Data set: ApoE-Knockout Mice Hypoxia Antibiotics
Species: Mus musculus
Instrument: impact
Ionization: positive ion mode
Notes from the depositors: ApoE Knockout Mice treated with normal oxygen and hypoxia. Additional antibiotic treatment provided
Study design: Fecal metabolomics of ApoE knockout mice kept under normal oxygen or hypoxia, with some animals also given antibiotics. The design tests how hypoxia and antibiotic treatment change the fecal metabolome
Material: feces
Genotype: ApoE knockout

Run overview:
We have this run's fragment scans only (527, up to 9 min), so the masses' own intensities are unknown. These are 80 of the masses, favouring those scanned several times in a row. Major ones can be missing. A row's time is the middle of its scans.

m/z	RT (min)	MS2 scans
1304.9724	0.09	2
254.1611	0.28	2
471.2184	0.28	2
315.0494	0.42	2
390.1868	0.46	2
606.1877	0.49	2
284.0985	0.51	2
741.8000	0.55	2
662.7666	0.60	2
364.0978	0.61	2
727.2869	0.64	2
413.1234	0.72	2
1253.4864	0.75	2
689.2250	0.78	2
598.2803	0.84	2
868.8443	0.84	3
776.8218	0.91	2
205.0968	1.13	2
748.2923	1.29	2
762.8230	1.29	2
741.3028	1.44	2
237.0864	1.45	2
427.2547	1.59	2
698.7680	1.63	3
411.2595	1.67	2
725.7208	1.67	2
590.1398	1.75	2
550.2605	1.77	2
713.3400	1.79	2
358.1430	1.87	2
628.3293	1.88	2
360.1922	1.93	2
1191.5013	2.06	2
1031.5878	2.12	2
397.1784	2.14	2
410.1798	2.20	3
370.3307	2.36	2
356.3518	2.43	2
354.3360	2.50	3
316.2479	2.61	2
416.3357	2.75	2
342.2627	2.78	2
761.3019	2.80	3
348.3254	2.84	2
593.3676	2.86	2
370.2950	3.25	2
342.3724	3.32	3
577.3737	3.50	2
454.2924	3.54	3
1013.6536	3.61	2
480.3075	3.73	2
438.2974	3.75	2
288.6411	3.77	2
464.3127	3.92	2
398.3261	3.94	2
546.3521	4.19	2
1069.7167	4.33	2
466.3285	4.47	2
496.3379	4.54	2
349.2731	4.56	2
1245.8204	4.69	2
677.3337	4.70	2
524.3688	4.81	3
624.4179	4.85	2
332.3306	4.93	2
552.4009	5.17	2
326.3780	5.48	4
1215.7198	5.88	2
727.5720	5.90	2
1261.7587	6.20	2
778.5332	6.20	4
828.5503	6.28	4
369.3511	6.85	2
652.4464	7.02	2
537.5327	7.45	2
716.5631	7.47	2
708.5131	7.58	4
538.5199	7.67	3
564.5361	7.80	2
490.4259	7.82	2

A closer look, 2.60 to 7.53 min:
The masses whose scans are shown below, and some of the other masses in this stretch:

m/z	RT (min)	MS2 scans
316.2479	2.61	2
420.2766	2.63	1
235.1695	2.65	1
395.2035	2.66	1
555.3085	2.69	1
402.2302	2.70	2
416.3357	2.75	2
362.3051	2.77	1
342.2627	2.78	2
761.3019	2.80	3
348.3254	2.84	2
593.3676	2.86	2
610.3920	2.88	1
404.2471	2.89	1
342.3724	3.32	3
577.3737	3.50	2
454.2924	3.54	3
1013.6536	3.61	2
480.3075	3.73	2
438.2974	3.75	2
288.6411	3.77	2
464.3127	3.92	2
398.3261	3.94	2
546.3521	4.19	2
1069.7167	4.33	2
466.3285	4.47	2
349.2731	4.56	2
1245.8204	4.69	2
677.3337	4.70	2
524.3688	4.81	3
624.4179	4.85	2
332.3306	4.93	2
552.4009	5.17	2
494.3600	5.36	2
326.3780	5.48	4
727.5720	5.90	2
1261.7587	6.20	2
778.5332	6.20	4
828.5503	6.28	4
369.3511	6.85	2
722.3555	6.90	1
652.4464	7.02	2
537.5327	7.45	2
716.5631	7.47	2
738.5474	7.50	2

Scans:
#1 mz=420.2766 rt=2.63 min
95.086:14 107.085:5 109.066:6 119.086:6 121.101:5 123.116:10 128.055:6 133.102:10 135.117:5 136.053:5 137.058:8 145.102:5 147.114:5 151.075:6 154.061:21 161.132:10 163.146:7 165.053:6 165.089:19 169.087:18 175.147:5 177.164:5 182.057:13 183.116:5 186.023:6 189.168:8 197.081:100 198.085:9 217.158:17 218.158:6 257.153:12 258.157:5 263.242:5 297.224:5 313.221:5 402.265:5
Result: Small ions: 161.132 C12H17+, 154.061 C6H8N3O2+, 145.102 C11H13+, 119.086 C9H11+, 95.086 C7H11+. No formula scored well. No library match.

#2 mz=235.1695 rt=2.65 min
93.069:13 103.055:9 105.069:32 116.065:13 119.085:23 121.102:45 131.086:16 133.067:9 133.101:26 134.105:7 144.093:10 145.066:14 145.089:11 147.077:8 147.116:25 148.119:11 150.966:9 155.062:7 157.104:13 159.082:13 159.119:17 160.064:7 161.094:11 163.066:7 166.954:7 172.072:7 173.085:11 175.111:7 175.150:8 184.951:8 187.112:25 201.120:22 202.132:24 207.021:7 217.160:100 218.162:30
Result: Neutral losses: H2O to 217.160. Likely formula C15H22O2 ([M+H]+, ion C15H23O2+). Confidence 0.74.

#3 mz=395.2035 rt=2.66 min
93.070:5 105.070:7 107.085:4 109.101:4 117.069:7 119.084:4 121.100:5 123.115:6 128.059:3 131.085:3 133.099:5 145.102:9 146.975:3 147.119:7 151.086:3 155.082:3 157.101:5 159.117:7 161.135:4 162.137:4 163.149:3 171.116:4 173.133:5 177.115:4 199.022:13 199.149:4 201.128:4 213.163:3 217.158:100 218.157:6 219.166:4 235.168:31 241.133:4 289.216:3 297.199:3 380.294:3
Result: Likely formula C19H32O7 ([M+Na]+, ion C19H32NaO7+). Another ion of the same compound would help confirm this. Confidence 0.70.

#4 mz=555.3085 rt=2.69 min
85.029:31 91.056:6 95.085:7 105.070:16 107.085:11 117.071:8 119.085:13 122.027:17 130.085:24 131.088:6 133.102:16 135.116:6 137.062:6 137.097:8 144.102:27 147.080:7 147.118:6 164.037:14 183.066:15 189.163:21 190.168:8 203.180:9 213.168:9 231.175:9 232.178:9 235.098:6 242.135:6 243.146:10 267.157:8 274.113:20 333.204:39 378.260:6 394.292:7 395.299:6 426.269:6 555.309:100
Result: Neutral losses: C5H7NO3 to 426.269. Best ion formula, uncertain: C28H47N2O7S+. A better scan would help confirm this. Confidence 0.77.

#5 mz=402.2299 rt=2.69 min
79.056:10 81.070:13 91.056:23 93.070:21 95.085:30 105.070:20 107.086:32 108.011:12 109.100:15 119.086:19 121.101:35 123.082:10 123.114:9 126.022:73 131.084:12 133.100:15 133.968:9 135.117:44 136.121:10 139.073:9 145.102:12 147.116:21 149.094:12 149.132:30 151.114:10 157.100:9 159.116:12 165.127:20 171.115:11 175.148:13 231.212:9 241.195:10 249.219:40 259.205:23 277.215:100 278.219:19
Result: Tentatively the lipid FA 18:3;O amide of taurine (C20H35NO5S, [M+H]+). Confidence 0.60.

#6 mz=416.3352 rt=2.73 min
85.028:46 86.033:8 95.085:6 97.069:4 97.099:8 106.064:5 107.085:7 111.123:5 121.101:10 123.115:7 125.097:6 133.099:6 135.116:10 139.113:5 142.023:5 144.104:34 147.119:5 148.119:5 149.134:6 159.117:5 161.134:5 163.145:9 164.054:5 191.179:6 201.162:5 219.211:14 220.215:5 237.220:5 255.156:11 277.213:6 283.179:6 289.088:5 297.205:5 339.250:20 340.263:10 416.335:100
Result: Best ion formula, uncertain: C23H46NO5+.

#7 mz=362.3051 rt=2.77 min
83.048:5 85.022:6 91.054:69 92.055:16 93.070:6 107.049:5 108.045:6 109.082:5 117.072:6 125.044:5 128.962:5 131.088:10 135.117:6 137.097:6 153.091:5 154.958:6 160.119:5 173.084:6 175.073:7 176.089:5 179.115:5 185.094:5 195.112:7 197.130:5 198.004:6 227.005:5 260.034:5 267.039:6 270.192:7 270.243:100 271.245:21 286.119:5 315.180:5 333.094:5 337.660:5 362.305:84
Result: The ion is C23H40NO2+. Confidence 0.97.

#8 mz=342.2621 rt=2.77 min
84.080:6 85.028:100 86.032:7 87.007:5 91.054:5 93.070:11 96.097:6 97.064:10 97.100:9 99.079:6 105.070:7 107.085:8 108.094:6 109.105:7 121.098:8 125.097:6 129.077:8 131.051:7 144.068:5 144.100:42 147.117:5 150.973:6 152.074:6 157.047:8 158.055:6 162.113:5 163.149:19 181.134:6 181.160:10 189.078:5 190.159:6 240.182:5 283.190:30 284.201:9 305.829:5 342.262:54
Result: Neutral losses: C3H9N to 283.190. The ion is C19H36NO4+. A better scan would help confirm this. Confidence 0.96.

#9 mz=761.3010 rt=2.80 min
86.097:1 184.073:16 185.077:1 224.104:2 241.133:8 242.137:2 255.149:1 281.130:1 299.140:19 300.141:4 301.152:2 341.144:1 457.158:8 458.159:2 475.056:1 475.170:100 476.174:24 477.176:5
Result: Likely formula C39H44N4O12 ([M+H]+, ion C39H45N4O12+). Confidence 0.88. Class: Tetrapyrroles and derivatives.
Structure candidates for C39H44N4O12 [M+H]+, most likely first:
Bilirubin glucuronide, C=CC1=C(C)C(=Cc2[nH]c(Cc3[nH]c(C=C4NC(=O)C(C)=C4C=C)c(C)c3CCC(=O)O)c(CCC(=O)OC3OC(C(=O)O)C(O)C(O)C3O)c2C)NC1=O: 0.22
mono(glucosyluronic acid)bilirubin, C=CC1=C(C)C(=Cc2[nH]c(Cc3[nH]c(C=C4NC(=O)C(C)=C4C=C)c(C)c3CCC(=O)OC3OC(C(=O)O)C(O)C(O)C3O)c(CCC(=O)O)c2C)NC1=O: 0.13
C=CC1=C(C)C(=Cc2[nH]c(Cc3[nH]c(C=C4NC(=O)C(C)=C4C=C)c(C)c3CCC(=O)O)c(CCC(=O)OC3C(O)OC(C(=O)O)C(O)C3O)c2C)NC1=O: 0.12
C=CC1=C(C)C(=Cc2[nH]c(Cc3[nH]c(C=C4NC(=O)C(C)=C4C=C)c(C)c3CCC(=O)OC3C(O)C(O)OC(C(=O)O)C3O)c(CCC(=O)O)c2C)NC1=O: 0.04
C=CC1=C(C)C(=Cc2[nH]c(Cc3[nH]c(C=C4NC(=O)C(C)=C4C=C)c(C)c3CCC(=O)O)c(CCC(=O)OC3C(O)C(O)OC(C(=O)O)C3O)c2C)NC1=O: 0.03
other: 0.46

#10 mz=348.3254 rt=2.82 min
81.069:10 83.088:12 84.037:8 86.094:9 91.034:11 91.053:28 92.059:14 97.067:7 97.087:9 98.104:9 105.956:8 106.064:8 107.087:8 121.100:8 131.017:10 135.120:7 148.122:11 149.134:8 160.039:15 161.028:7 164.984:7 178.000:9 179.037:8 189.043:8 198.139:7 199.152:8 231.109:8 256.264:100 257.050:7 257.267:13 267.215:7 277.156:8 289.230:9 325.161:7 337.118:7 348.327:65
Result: Best ion formula, uncertain: C23H42NO+. Confidence 0.87.

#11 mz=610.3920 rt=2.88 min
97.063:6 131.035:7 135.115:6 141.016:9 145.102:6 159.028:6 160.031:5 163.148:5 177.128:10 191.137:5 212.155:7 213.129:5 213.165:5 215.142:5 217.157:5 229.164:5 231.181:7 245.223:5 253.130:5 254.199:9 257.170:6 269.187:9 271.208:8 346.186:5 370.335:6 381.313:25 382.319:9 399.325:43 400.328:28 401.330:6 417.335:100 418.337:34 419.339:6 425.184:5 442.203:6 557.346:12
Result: Best ion formula, uncertain: C33H56NO9+. A better scan would help confirm this. Confidence 0.79.

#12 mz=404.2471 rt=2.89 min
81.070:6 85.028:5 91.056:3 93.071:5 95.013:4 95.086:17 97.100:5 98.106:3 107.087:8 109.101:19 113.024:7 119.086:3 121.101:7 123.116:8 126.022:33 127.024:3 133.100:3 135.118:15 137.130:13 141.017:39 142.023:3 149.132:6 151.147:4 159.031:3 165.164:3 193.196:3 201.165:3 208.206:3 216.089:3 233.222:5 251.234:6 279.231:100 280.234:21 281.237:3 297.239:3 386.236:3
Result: Tentatively the lipid FA 18:2;O amide of taurine (C20H37NO5S, [M+H]+). A better scan would help confirm this. Confidence 0.55.

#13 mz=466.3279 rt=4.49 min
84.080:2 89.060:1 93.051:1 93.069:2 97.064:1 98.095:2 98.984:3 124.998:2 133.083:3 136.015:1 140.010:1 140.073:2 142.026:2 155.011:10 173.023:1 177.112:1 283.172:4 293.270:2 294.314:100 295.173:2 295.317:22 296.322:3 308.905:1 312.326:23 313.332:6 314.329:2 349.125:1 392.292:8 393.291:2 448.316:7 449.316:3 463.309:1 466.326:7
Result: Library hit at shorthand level: LPE O-18:1 | C23H48NO6P | [M+H]+.

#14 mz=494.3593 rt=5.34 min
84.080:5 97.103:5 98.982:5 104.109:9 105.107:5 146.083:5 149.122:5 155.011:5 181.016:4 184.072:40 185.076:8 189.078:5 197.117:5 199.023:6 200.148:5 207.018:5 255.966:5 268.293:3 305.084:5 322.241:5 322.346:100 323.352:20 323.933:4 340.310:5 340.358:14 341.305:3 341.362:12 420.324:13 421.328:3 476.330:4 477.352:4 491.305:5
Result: Likely formula C25H52NO6P ([M+H]+, ion C25H53NO6P+). Confidence 0.94. Class: Glycerophospholipids.

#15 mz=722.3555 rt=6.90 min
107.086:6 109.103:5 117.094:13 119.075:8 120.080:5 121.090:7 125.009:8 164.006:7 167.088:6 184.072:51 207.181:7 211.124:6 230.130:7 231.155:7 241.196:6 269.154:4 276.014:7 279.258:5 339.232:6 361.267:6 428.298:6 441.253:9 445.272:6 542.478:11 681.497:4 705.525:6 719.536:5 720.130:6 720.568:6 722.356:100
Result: Ion C39H45FN9O4+; neutral C39H44FN9O4, RDBE 22; structure open.

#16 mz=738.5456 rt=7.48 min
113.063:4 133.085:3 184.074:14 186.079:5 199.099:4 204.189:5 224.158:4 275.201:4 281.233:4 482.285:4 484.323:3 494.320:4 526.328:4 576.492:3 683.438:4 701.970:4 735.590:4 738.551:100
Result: Lipid: PC O-34:5 (C42H76NO7P, [M+H]+). Sum composition; the individual chains are not resolved.

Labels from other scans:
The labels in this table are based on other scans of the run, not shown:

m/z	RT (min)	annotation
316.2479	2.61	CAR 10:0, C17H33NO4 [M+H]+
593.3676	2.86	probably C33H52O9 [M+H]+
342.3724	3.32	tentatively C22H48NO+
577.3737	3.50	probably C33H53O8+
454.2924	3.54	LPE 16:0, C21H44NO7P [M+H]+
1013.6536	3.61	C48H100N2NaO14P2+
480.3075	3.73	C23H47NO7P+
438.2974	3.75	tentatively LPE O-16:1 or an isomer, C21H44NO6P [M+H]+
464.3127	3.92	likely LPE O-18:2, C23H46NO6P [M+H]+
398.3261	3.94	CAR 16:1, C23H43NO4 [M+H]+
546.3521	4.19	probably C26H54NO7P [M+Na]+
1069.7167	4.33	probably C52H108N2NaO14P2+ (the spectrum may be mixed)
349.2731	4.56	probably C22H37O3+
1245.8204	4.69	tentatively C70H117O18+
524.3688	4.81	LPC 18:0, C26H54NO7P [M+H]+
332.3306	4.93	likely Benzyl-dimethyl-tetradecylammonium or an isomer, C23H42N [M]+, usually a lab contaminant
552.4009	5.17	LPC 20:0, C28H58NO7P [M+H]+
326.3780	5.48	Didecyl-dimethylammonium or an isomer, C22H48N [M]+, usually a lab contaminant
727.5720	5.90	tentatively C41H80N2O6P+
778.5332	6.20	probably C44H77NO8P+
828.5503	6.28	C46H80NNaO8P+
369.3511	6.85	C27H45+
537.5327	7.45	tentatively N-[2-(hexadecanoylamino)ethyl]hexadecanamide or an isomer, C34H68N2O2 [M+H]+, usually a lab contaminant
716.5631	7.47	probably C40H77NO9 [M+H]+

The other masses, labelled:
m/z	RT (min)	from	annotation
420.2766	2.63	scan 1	no label
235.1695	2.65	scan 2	probably C15H22O2 [M+H]+
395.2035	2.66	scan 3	probably C19H32O7 [M+Na]+
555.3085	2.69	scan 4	tentatively C28H47N2O7S+
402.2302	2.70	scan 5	tentatively FA 18:3;O amide of taurine, C20H35NO5S [M+H]+
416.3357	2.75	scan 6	tentatively C23H46NO5+
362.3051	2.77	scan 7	C23H40NO2+
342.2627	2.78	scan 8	probably C19H36NO4+
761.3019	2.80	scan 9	probably C39H44N4O12 [M+H]+
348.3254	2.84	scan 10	tentatively C23H42NO+
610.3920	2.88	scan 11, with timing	probably [M+NH4]+ of the molecule that gives 593.3676 (C33H52O9)
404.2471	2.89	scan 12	tentatively FA 18:2;O amide of taurine, C20H37NO5S [M+H]+
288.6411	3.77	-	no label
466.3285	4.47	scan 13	putatively LPE O-18:1, C23H48NO6P [M+H]+
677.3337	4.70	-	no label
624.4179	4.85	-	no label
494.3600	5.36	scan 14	probably C25H52NO6P [M+H]+
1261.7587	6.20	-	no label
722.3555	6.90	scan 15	C39H45FN9O4+
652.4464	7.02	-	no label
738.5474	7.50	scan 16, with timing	PC O-34:5, C42H76NO7P [M+H]+, though it may just be [M+Na]+ of the molecule that gives 716.5631 (C40H77NO9)

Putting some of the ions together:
- At 2.86 min, 2 masses probably come from one molecule, C33H52O9: 593.3676 [M+H]+ and 610.3920 [M+NH4]+.